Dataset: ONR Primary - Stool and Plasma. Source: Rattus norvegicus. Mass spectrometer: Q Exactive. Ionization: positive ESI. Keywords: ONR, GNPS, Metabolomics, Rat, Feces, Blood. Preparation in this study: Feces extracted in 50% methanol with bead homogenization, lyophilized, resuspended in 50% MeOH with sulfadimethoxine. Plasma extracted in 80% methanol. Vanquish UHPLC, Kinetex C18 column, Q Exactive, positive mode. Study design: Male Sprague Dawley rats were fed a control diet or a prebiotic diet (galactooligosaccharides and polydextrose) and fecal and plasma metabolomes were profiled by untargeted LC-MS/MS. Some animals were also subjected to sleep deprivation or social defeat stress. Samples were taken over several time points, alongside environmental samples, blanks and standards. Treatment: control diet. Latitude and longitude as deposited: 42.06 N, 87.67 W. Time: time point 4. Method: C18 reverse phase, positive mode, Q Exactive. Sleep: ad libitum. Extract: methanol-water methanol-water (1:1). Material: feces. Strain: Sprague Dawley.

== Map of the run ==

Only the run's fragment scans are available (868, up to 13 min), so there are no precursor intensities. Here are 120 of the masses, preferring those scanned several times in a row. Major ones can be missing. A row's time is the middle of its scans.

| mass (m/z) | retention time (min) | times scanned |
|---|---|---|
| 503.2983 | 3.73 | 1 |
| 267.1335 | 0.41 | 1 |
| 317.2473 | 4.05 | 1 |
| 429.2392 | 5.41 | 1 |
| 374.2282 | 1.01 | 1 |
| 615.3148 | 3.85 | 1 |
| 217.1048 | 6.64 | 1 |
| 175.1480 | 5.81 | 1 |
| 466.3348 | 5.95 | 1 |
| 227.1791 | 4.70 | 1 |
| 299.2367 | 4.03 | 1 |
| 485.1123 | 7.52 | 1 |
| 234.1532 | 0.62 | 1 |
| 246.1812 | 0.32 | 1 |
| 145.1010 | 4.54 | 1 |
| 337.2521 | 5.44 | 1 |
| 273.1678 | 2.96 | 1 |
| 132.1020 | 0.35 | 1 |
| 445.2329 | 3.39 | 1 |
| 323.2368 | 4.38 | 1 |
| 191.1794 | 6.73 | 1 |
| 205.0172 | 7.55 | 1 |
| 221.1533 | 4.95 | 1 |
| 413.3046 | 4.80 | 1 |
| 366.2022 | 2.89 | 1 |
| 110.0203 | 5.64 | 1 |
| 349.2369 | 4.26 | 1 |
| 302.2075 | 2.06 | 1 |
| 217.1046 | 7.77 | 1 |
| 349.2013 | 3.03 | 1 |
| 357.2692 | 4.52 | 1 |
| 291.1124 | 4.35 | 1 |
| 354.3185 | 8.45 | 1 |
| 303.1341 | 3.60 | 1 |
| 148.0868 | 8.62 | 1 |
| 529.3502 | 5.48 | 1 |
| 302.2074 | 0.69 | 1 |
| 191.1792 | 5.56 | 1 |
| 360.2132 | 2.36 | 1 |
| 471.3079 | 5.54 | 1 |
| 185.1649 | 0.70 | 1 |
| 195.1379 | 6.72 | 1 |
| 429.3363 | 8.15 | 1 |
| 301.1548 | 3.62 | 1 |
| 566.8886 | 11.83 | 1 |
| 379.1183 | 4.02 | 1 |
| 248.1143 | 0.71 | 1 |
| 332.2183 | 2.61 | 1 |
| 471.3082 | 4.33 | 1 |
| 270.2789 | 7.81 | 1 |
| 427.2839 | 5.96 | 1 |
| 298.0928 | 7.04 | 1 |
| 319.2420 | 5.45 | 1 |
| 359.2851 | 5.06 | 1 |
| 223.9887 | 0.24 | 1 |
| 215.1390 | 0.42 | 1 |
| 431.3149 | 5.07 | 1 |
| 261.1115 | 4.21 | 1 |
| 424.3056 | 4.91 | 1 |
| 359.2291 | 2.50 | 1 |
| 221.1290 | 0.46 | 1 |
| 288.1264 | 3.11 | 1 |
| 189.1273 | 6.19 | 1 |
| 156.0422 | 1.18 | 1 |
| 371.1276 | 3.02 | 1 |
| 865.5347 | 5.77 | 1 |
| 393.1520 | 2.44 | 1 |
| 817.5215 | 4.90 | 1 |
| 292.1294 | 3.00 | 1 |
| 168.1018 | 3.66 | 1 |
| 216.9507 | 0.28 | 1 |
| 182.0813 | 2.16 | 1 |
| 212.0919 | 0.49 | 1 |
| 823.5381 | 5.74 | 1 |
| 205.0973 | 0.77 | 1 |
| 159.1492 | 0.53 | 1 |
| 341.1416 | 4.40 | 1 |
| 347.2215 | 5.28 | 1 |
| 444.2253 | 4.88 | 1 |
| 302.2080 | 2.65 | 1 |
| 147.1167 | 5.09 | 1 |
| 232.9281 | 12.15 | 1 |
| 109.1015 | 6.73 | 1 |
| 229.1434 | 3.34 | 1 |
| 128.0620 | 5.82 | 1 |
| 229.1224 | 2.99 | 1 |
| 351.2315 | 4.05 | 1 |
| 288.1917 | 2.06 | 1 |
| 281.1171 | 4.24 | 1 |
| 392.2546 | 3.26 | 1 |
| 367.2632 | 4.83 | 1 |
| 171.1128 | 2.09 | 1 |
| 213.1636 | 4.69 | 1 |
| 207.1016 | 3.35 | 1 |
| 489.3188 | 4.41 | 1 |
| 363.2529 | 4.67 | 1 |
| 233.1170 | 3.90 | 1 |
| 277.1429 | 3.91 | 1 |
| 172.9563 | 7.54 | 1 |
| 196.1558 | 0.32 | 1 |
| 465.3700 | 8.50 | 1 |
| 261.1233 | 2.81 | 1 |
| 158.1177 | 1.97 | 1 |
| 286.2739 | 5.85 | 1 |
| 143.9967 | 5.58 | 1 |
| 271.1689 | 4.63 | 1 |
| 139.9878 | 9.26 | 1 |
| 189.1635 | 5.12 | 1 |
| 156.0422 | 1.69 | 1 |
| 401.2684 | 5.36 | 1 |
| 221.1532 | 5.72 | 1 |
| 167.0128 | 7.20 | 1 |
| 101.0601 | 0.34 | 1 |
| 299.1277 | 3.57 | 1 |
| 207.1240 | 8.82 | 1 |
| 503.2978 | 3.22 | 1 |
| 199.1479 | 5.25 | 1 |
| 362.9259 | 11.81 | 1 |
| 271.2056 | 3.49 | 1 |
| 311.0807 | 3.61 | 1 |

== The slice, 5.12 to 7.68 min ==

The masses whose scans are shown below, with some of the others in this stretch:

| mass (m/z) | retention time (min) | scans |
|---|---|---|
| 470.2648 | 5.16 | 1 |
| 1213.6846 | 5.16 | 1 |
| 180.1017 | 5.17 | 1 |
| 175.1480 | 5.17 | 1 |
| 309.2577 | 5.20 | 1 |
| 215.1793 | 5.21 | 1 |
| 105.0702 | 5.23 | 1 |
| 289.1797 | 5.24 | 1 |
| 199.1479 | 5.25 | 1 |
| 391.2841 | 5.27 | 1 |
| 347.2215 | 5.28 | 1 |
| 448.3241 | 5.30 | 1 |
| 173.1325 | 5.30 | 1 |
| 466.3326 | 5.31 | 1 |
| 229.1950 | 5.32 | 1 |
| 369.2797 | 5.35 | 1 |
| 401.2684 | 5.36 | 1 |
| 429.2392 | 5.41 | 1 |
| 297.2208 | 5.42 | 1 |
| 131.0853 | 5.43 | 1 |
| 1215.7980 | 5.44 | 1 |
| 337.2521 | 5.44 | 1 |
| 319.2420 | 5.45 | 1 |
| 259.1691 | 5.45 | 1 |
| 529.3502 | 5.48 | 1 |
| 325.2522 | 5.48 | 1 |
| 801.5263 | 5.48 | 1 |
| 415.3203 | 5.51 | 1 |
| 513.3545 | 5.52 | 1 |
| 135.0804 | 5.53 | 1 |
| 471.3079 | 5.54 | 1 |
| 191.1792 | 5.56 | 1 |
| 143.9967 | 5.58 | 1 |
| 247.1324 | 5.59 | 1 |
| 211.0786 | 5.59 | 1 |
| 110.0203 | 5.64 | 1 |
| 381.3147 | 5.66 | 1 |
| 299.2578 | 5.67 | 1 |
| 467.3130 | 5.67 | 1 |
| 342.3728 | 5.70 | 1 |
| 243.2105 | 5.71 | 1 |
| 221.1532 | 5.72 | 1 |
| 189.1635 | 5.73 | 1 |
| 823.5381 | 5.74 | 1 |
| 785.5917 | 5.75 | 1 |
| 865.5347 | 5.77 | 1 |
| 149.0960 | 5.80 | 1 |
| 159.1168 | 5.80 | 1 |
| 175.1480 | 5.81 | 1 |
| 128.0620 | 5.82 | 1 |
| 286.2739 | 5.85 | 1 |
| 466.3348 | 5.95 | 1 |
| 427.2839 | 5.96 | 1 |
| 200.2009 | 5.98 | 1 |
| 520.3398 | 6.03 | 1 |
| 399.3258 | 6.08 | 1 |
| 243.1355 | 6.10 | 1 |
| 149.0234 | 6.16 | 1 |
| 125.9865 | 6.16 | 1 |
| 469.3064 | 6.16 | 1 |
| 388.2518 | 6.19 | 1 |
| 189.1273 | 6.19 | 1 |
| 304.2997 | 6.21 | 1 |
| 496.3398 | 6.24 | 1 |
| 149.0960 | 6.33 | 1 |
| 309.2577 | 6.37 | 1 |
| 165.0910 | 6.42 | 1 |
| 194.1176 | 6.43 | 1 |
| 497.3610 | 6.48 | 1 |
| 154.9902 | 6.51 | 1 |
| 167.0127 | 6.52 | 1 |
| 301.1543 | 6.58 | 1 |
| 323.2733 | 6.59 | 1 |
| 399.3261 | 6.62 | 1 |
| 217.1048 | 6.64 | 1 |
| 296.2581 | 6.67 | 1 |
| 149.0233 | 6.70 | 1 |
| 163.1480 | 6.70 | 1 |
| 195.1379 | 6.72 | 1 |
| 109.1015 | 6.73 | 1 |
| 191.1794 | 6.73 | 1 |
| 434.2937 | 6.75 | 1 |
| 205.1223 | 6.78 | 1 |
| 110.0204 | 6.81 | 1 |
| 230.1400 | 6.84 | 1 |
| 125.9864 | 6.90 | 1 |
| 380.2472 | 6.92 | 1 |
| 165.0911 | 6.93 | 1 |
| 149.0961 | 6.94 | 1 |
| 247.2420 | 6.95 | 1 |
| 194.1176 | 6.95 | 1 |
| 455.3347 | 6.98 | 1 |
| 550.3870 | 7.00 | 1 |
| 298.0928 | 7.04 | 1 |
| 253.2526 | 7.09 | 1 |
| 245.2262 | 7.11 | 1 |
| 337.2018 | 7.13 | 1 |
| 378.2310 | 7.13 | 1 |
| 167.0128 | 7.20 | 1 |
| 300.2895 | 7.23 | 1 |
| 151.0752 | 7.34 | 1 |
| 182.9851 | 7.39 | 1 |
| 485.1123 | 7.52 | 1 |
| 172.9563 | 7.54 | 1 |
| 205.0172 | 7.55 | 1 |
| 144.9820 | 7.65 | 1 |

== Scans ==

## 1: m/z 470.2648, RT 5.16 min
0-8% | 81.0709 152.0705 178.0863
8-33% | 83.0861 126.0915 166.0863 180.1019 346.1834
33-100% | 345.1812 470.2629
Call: Small ions: 152.0705 C8H10NO2+, 126.0915 C7H12NO+, 83.0861 C6H11+. Formula candidates: C26H36N3O5+, score 0.36.

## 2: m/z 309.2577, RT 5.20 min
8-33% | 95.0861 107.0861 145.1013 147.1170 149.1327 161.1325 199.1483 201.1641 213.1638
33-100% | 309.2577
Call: Ion formula C23H33+; adduct and structure open. This ion alone may not settle the call. Confidence 0.97.
Peak formulas, by exact mass: 309.2577 precursor; 213.1638 C16H21+ loss of C7H12; 201.1641 C15H21+; 199.1483 C15H19+; 161.1325 C12H17+; 149.1327 C11H17+; 147.1170 C11H15+; 145.1013 C11H13+; 107.0861 C8H11+; 95.0861 C7H11+

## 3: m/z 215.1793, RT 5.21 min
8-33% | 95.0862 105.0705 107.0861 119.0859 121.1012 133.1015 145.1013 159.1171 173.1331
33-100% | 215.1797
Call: Ion formula C16H23+; adduct and structure open. Confidence 1.00.
Peak formulas, by exact mass: 215.1797 precursor; 173.1331 C13H17+ loss of C3H6; 159.1171 C12H15+ loss of C4H8; 145.1013 C11H13+ loss of C5H10; 133.1015 C10H13+ loss of C6H10; 121.1012 C9H13+ loss of C7H10; 119.0859 C9H11+ loss of C7H12; 107.0861 C8H11+; 105.0705 C8H9+; 95.0862 C7H11+

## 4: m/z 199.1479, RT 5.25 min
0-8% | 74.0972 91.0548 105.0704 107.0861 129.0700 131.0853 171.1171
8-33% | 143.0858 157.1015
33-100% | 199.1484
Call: Ion formula C15H19+; adduct and structure open. May be an in-source fragment. Confidence 1.00.
Peak formulas, by exact mass: 199.1484 precursor; 171.1171 C13H15+ loss of C2H4; 157.1015 C12H13+ loss of C3H6; 143.0858 C11H11+ loss of C4H8; 131.0853 C10H11+ loss of C5H8; 129.0700 C10H9+ loss of C5H10; 107.0861 C8H11+ loss of C7H8; 105.0704 C8H9+ loss of C7H10; 91.0548 C7H7+

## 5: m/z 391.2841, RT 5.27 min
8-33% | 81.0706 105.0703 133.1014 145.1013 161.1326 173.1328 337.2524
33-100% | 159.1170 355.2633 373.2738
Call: Likely formula C24H38O4 ([M+H]+, ion C24H39O4+). Confidence 0.81.
Chance of each structure for C24H38O4 [M+H]+: CC(CCC(=O)O)C1CCC2C3CC(=O)C4CC(O)CCC4(C)C3CCC12C 9%; 3beta,7beta-Dihydroxychol-5-en-24-oic Acid, CC(CCC(=O)O)C1CCC2C3C(O)C=C4CC(O)CCC4(C)C3CCC12C 5%; not listed 86%
Peak formulas, by exact mass: 373.2738 C24H37O3+ loss of H2O; 355.2633 C24H35O2+ loss of 2 H2O; 337.2524 C24H33O+ loss of 3 H2O; 173.1328 C13H17+; 161.1326 C12H17+; 159.1170 C12H15+; 145.1013 C11H13+; 133.1014 C10H13+; 105.0703 C8H9+; 81.0706 C6H9+

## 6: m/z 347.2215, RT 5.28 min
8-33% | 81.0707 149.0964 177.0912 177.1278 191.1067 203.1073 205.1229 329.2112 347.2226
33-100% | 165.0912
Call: Likely formula C21H30O4 ([M+H]+, ion C21H31O4+). Confidence 0.92.
Chance of each structure for C21H30O4 [M+H]+: Cc1c(C)c2c(c(C)c1O)C=CC(C)(CCCC(C)CCC(=O)O)O2 (in silico) 13%; not listed 87%
Peak formulas, by exact mass: 347.2226 precursor; 329.2112 C21H29O3+ loss of H2O; 205.1229 C13H17O2+; 203.1073 C13H15O2+; 191.1067 C12H15O2+; 177.1278 C12H17O+; 177.0912 C11H13O2+; 165.0912 C10H13O2+; 149.0964 C10H13O+; 81.0707 C6H9+

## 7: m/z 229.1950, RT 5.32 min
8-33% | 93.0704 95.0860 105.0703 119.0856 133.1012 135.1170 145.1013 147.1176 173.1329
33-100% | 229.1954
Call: Ion formula C17H25+; adduct and structure open. Confidence 0.99.
Peak formulas, by exact mass: 229.1954 precursor; 173.1329 C13H17+ loss of C4H8; 147.1176 C11H15+ loss of C6H10; 145.1013 C11H13+ loss of C6H12; 135.1170 C10H15+ loss of C7H10; 133.1012 C10H13+ loss of C7H12; 119.0856 C9H11+; 105.0703 C8H9+; 95.0860 C7H11+; 93.0704 C7H9+

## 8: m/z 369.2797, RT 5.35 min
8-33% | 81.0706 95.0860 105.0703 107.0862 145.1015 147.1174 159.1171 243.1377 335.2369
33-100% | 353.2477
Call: The ion is best explained as C25H37O2+.
Peak formulas, by exact mass: 353.2477 C24H33O2+ loss of CH4; 335.2369 C24H31O+; 243.1377 C16H19O2+; 159.1171 C12H15+; 147.1174 C11H15+; 145.1015 C11H13+; 107.0862 C8H11+; 105.0703 C8H9+; 95.0860 C7H11+; 81.0706 C6H9+

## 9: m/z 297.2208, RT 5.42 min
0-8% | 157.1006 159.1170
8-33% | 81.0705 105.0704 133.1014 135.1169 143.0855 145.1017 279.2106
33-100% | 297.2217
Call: Best ion formula, uncertain: C21H29O+. Confidence 0.77.
Peak formulas, by exact mass: 297.2217 precursor; 279.2106 C21H27+ loss of H2O; 159.1170 C12H15+; 157.1006 C12H13+; 145.1017 C11H13+; 143.0855 C11H11+; 135.1169 C10H15+; 133.1014 C10H13+; 105.0704 C8H9+; 81.0705 C6H9+

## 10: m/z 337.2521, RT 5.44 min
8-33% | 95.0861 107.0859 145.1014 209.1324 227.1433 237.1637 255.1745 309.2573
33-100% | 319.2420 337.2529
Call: Ion formula C24H33O+; adduct and structure open. Confidence 0.90.
Peak formulas, by exact mass: 337.2529 precursor; 319.2420 C24H31+ loss of H2O; 309.2573 C23H33+ loss of CO; 255.1745 C18H23O+ loss of C6H10; 237.1637 C18H21+; 227.1433 C16H19O+; 209.1324 C16H17+; 145.1014 C11H13+; 107.0859 C8H11+; 95.0861 C7H11+

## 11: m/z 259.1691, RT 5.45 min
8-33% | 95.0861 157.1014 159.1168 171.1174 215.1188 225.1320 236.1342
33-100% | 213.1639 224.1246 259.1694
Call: Ion formula C17H23O2+; adduct and structure open. Confidence 1.00.
Peak formulas, by exact mass: 259.1694 precursor; 213.1639 C16H21+ loss of CH2O2; 171.1174 C13H15+ loss of C4H8O2; 159.1168 C12H15+; 157.1014 C12H13+; 95.0861 C7H11+

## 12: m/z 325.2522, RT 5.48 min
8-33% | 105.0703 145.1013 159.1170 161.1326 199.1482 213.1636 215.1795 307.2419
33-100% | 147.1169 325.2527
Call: Ion formula C23H33O+; adduct and structure open. Confidence 0.99.
Peak formulas, by exact mass: 325.2527 precursor; 307.2419 C23H31+ loss of H2O; 215.1795 C16H23+; 213.1636 C16H21+; 199.1482 C15H19+; 161.1326 C12H17+; 159.1170 C12H15+; 147.1169 C11H15+; 145.1013 C11H13+; 105.0703 C8H9+

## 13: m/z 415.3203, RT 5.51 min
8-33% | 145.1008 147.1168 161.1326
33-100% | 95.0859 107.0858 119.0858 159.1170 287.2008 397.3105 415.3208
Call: Ion formula C27H43O3+; adduct and structure open. Confidence 1.00. Class: Steroids and steroid derivatives.
Peak formulas, by exact mass: 415.3208 precursor; 397.3105 C27H41O2+ loss of H2O; 287.2008 C19H27O2+; 161.1326 C12H17+; 159.1170 C12H15+; 147.1168 C11H15+; 145.1008 C11H13+; 119.0858 C9H11+; 107.0858 C8H11+; 95.0859 C7H11+

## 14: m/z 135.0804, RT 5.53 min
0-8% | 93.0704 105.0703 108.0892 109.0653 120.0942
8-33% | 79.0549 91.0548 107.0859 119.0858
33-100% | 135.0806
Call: Ion formula C9H11O+; adduct and structure open. Confidence 1.00.
Peak formulas, by exact mass: 135.0806 precursor; 109.0653 C7H9O+ loss of C2H2; 107.0859 C8H11+ loss of CO; 105.0703 C8H9+ loss of CH2O; 93.0704 C7H9+ loss of C2H2O; 91.0548 C7H7+ loss of C2H4O; 79.0549 C6H7+ loss of C3H4O

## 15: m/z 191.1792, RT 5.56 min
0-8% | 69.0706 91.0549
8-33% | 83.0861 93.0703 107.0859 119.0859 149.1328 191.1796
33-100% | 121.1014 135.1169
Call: Ion formula C14H23+; adduct and structure open. Confidence 1.00.
Peak formulas, by exact mass: 191.1796 precursor; 149.1328 C11H17+ loss of C3H6; 135.1169 C10H15+ loss of C4H8; 121.1014 C9H13+ loss of C5H10; 119.0859 C9H11+ loss of C5H12; 107.0859 C8H11+ loss of C6H12; 93.0703 C7H9+ loss of C7H14; 91.0549 C7H7+; 83.0861 C6H11+; 69.0706 C5H9+

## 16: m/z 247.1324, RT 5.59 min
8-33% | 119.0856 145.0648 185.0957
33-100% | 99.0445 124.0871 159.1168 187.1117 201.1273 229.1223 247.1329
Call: Ion formula C15H19O3+; adduct and structure open. Confidence 1.00.
Peak formulas, by exact mass: 247.1329 precursor; 229.1223 C15H17O2+ loss of H2O; 201.1273 C14H17O+ loss of CH2O2; 187.1117 C13H15O+ loss of C2H4O2; 185.0957 C13H13O+ loss of C2H6O2; 159.1168 C12H15+ loss of C3H4O3; 145.0648 C10H9O+; 119.0856 C9H11+; 99.0445 C5H7O2+

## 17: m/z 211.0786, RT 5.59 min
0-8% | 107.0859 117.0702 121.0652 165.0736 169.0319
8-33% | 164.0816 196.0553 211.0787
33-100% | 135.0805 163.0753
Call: Ion formula C11H15O2S+; adduct and structure open. Confidence 1.00.
Peak formulas, by exact mass: 211.0787 precursor; 169.0319 C8H9O2S+ loss of C3H6; 165.0736 C10H13S+ loss of CH2O2; 163.0753 C10H11O2+ loss of CH4S; 135.0805 C9H11O+ loss of C2H4OS; 121.0652 C8H9O+ loss of C3H6OS; 117.0702 C9H9+ loss of C2H6O2S; 107.0859 C8H11+

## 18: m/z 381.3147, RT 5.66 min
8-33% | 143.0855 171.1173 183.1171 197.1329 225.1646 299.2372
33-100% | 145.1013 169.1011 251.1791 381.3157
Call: Ion formula C27H41O+; adduct and structure open. Confidence 0.99.
Peak formulas, by exact mass: 381.3157 precursor; 299.2372 C21H31O+ loss of C6H10; 251.1791 C19H23+; 225.1646 C17H21+; 197.1329 C15H17+; 183.1171 C14H15+; 171.1173 C13H15+; 169.1011 C13H13+; 145.1013 C11H13+; 143.0855 C11H11+

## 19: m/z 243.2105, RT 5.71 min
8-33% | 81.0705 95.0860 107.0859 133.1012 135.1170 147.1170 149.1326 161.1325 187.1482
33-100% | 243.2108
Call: Ion formula C18H27+; adduct and structure open. Confidence 1.00.
Peak formulas, by exact mass: 243.2108 precursor; 187.1482 C14H19+ loss of C4H8; 161.1325 C12H17+ loss of C6H10; 149.1326 C11H17+ loss of C7H10; 147.1170 C11H15+ loss of C7H12; 135.1170 C10H15+; 133.1012 C10H13+; 107.0859 C8H11+; 95.0860 C7H11+; 81.0705 C6H9+

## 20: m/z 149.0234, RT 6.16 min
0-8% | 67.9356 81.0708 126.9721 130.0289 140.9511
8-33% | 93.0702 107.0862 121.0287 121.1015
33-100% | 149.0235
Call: Best ion formula, uncertain: C8H5O3+.

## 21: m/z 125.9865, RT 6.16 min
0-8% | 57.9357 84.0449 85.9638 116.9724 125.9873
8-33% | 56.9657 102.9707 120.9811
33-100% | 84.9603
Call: Probably not a sample metabolite as such: calcium adduct ion, CaC3H4NO2+. Confidence 0.65.

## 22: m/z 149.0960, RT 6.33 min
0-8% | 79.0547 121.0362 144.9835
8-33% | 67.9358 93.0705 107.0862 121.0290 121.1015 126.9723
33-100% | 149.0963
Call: Ion formula C10H13O+; adduct and structure open. This scan alone may not settle the call.

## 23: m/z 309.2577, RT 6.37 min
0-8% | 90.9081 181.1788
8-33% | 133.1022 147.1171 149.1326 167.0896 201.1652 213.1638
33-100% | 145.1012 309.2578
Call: Best ion formula, uncertain: C23H33+. This ion alone may not settle the call. Confidence 0.83.
Peak formulas, by exact mass: 309.2578 precursor; 213.1638 C16H21+ loss of C7H12; 201.1652 C15H21+; 149.1326 C11H17+; 147.1171 C11H15+; 145.1012 C11H13+; 133.1022 C10H13+

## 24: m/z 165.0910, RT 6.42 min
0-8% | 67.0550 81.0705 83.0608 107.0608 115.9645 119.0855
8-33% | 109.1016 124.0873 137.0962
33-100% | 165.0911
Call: Tentatively Duroquinone, CC1=C(C)C(=O)C(C)=C(C)C1=O (C10H12O2, [M+H]+). This scan alone may not settle the call. Confidence 0.57.
Chance of each structure for C10H12O2 [M+H]+: Duroquinone, CC1=C(C)C(=O)C(C)=C(C)C1=O 57%; not listed 43%
Peak formulas, by exact mass: 165.0911 precursor; 137.0962 C9H13O+ loss of CO; 119.0855 C9H11+ loss of CH2O2; 109.1016 C8H13+ loss of C2O2; 81.0705 C6H9+ loss of C4H4O2; 67.0550 C5H7+ loss of C5H6O2

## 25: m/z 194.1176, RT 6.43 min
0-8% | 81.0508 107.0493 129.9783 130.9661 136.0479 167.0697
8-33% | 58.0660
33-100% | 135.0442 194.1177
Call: Tentatively (4-carboxyphenyl)methyl-trimethylazanium, C[N+](C)(C)Cc1ccc(C(=O)O)cc1 (C11H16NO2, [M]+). Confidence 0.58.
Chance of each structure for C11H16NO2 [M]+: (4-carboxyphenyl)methyl-trimethylazanium, C[N+](C)(C)Cc1ccc(C(=O)O)cc1 58%; (3-carboxyphenyl)methyl-trimethylazanium, C[N+](C)(C)Cc1cccc(C(=O)O)c1 6%; not listed 36%
Peak formulas, by exact mass: 194.1177 precursor; 135.0442 C8H7O2+ loss of C3H9N; 107.0493 C7H7O+ loss of C4H9NO; 58.0660 C3H8N+

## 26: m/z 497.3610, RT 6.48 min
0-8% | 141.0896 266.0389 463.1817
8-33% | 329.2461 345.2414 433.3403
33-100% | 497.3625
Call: Best ion formula, uncertain: C30H50NaO4+. This scan alone may not settle the call. Confidence 0.86.
Chance of each structure for C30H50O4 [M+Na]+: Bryodulcosigenin, CC(CCC(O)C(C)(C)O)C1CCC2(C)C3CC=C4C(CCC(O)C4(C)C)C3(C)C(=O)CC12C 18%; not listed 82%
Peak formulas, by exact mass: 497.3625 precursor; 345.2414 C20H34NaO3+; 329.2461 C20H34NaO2+; 141.0896 C6H14NaO2+

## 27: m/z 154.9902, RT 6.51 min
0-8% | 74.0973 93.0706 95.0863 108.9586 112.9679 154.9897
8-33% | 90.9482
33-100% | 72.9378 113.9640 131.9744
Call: Likely inorganic or metal-containing ion. Confidence 0.80.

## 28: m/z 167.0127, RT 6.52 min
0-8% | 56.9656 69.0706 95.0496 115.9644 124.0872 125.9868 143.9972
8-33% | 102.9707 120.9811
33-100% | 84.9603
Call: Likely inorganic or metal-containing ion. Confidence 0.80.

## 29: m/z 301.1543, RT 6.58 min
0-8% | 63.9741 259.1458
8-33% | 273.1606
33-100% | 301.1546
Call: Likely formula C17H20N2O3 ([M+H]+, ion C17H21N2O3+). Confidence 0.82.
Chance of each structure for C17H20N2O3 [M+H]+: Cc1noc(C)c1-c1ccc2c(c1)OC(CC(C)C)C(=O)N2 22%; CCC(C)C1Oc2cc(-c3c(C)noc3C)ccc2NC1=O 5%; CCCCC1Oc2cc(-c3c(C)noc3C)ccc2NC1=O 4%; Cc1noc(C)c1-c1ccc2c(c1)OC(C(C)(C)C)C(=O)N2 4%; not listed 65%
Peak formulas, by exact mass: 301.1546 precursor; 273.1606 C16H21N2O2+ loss of CO

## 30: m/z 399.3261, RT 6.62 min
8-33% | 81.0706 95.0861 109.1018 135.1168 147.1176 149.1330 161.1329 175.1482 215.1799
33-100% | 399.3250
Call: Small ions: 161.1329 C12H17+, 149.1330 C11H17+, 147.1176 C11H15+, 135.1168 C10H15+, 109.1018 C8H13+, 95.0861 C7H11+.

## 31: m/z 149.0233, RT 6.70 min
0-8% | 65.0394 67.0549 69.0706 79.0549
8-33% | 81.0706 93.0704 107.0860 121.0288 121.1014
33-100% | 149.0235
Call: Ion formula C8H5O3+; adduct and structure open.

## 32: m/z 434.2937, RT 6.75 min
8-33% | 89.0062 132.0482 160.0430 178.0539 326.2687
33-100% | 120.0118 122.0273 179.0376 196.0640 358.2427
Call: Tentatively CCCCCCCCCCCCCCCC(=O)NC(CSCC(O)CO)C(=O)O or a related isomer (C22H43NO5S, [M+H]+). Confidence 0.51. Class: Carboxylic acids and derivatives.
Peak formulas, by exact mass: 358.2427 C19H36NO3S+ loss of C3H8O2; 326.2687 C19H36NO3+; 196.0640 C6H14NO4S+; 179.0376 C6H11O4S+; 178.0539 C6H12NO3S+; 160.0430 C6H10NO2S+; 132.0482 C5H10NOS+; 122.0273 C3H8NO2S+; 120.0118 C3H6NO2S+; 89.0062 C3H5OS+

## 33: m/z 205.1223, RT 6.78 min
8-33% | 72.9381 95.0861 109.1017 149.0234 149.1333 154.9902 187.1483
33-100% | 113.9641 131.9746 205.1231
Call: Likely inorganic or metal-containing ion. Confidence 0.80.

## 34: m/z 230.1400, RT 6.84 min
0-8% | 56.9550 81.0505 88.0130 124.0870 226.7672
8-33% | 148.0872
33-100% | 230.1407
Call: Best ion formula, uncertain: C12H16N5+. This scan alone may not settle the call.

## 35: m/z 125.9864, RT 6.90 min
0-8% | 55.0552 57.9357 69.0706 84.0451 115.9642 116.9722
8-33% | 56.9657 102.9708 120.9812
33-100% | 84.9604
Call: Probably not a sample metabolite as such: calcium adduct ion, CaC3H4NO2+. Confidence 0.65.

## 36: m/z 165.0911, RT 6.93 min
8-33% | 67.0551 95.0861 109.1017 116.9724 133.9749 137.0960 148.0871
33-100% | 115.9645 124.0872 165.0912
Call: Likely formula C10H12O2 ([M+H]+, ion C10H13O2+).

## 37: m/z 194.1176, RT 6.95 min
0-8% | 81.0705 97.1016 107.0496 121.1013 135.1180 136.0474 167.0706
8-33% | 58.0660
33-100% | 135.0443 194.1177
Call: Tentatively (4-carboxyphenyl)methyl-trimethylazanium, C[N+](C)(C)Cc1ccc(C(=O)O)cc1 (C11H16NO2, [M]+). Confidence 0.57.
Chance of each structure for C11H16NO2 [M]+: (4-carboxyphenyl)methyl-trimethylazanium, C[N+](C)(C)Cc1ccc(C(=O)O)cc1 57%; (3-carboxyphenyl)methyl-trimethylazanium, C[N+](C)(C)Cc1cccc(C(=O)O)c1 6%; not listed 37%
Peak formulas, by exact mass: 194.1177 precursor; 135.0443 C8H7O2+ loss of C3H9N; 107.0496 C7H7O+ loss of C4H9NO; 81.0705 C6H9+; 58.0660 C3H8N+

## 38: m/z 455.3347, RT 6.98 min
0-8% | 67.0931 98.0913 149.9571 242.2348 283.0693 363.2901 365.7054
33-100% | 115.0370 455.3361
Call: Best ion formula, uncertain: C24H48NaO6+. Confidence 0.81.
Peak formulas, by exact mass: 455.3361 precursor; 363.2901 C23H39O3+; 115.0370 C3H8NaO3+

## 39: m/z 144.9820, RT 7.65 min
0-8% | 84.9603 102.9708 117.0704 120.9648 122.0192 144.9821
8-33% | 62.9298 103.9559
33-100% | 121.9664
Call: Likely inorganic or metal-containing ion. Confidence 0.80.

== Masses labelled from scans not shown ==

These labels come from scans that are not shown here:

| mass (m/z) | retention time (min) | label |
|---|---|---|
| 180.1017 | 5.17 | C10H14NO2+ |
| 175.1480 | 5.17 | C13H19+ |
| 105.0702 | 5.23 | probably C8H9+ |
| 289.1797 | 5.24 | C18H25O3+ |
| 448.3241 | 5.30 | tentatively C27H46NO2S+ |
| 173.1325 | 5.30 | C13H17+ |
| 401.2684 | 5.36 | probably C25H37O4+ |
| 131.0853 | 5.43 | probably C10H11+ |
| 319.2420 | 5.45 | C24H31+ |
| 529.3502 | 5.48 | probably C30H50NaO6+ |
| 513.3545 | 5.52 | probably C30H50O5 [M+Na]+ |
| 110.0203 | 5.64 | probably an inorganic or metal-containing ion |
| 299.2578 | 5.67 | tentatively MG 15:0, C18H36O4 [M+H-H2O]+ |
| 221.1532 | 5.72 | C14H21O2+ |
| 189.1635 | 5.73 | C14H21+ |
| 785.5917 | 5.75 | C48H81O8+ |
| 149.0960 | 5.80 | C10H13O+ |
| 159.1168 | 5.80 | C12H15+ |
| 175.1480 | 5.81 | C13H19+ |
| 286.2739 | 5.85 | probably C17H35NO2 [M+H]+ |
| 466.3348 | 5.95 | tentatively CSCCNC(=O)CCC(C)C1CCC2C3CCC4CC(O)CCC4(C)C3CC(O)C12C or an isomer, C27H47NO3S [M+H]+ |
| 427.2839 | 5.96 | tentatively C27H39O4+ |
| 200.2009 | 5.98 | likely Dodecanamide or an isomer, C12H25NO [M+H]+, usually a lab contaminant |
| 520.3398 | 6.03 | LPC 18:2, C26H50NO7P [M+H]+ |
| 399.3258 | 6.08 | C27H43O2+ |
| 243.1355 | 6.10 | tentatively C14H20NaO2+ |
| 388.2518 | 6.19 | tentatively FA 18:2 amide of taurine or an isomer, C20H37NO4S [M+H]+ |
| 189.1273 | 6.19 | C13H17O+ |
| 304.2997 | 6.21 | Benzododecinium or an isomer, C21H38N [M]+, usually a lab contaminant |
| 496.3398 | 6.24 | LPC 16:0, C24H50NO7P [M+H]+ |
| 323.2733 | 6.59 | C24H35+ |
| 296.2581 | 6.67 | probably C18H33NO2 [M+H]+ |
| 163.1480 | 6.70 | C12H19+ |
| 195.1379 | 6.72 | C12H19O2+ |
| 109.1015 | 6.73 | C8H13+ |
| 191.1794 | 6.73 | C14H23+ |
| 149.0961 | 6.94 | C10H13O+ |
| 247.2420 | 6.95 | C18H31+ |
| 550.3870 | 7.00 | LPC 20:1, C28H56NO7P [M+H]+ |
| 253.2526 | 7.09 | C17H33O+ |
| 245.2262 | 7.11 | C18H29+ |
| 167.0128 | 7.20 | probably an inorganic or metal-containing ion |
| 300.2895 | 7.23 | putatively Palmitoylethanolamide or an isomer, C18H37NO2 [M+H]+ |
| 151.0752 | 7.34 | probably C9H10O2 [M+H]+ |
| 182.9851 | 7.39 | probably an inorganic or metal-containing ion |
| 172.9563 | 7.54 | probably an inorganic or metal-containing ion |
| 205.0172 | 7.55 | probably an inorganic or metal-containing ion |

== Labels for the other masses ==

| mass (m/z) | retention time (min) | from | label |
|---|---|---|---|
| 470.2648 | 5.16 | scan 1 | unassigned |
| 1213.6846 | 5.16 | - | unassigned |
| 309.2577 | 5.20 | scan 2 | probably C23H33+ |
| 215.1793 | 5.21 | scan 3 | C16H23+ |
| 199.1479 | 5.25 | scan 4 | C15H19+ |
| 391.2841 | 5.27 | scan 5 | probably C24H38O4 [M+H]+ |
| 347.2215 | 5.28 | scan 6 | probably C21H30O4 [M+H]+ |
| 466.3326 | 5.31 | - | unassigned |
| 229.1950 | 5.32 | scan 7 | C17H25+ |
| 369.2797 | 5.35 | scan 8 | C25H37O2+ |
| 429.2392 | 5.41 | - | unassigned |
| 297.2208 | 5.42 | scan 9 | tentatively C21H29O+ |
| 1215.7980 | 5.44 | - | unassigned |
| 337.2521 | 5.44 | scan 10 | C24H33O+ |
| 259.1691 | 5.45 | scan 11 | C17H23O2+ |
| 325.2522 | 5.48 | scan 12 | C23H33O+ |
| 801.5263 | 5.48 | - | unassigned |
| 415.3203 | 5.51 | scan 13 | C27H43O3+ |
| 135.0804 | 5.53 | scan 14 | C9H11O+ |
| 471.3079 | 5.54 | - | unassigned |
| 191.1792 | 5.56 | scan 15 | C14H23+ |
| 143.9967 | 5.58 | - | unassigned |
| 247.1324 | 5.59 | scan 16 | C15H19O3+ |
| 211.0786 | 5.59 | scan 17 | C11H15O2S+ |
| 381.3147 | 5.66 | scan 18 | C27H41O+ |
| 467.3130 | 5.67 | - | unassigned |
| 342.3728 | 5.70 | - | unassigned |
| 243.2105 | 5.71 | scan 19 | C18H27+ |
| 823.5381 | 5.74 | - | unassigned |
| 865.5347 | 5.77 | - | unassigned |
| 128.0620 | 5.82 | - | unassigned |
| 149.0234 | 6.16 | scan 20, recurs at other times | tentatively C8H5O3+ (perhaps background, or a peak's tail) |
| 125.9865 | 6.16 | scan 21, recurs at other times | probably a calcium adduct ion (perhaps background, or a peak's tail) |
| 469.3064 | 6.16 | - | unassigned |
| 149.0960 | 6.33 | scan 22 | probably C10H13O+ |
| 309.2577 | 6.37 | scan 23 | tentatively C23H33+ |
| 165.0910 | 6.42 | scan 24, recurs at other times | tentatively Duroquinone, C10H12O2 [M+H]+ (perhaps background, or a peak's tail) |
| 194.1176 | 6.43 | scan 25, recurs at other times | tentatively (4-carboxyphenyl)methyl-trimethylazanium, C11H16NO2 [M]+, usually a lab contaminant (perhaps background, or a peak's tail) |
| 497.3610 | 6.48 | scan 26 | tentatively C30H50NaO4+ |
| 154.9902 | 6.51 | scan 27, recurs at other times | probably an inorganic or metal-containing ion (perhaps background, or a peak's tail) |
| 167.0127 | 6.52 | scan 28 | probably an inorganic or metal-containing ion |
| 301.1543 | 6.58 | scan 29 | probably C17H20N2O3 [M+H]+ |
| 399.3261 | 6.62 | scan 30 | unassigned |
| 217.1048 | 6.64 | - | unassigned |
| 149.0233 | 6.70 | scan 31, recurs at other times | probably C8H5O3+ (perhaps background, or a peak's tail) |
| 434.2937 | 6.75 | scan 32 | tentatively CCCCCCCCCCCCCCCC(=O)NC(CSCC(O)CO)C(=O)O or an isomer, C22H43NO5S [M+H]+ |
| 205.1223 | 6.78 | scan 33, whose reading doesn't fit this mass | unassigned |
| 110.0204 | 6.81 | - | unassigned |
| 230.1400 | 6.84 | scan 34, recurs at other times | tentatively C12H16N5+ (perhaps background, or a peak's tail) |
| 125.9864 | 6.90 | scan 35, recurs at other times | probably a calcium adduct ion (perhaps background, or a peak's tail) |
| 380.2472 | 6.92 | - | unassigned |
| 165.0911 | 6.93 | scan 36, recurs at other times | probably C10H12O2 [M+H]+ (perhaps background, or a peak's tail) |
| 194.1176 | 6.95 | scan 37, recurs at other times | tentatively (4-carboxyphenyl)methyl-trimethylazanium, C11H16NO2 [M]+, usually a lab contaminant (perhaps background, or a peak's tail) |
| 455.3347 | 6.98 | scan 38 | tentatively C24H48NaO6+ |
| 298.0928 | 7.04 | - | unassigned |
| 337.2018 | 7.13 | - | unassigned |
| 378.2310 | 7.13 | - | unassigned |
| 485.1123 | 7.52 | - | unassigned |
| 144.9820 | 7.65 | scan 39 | probably an inorganic or metal-containing ion |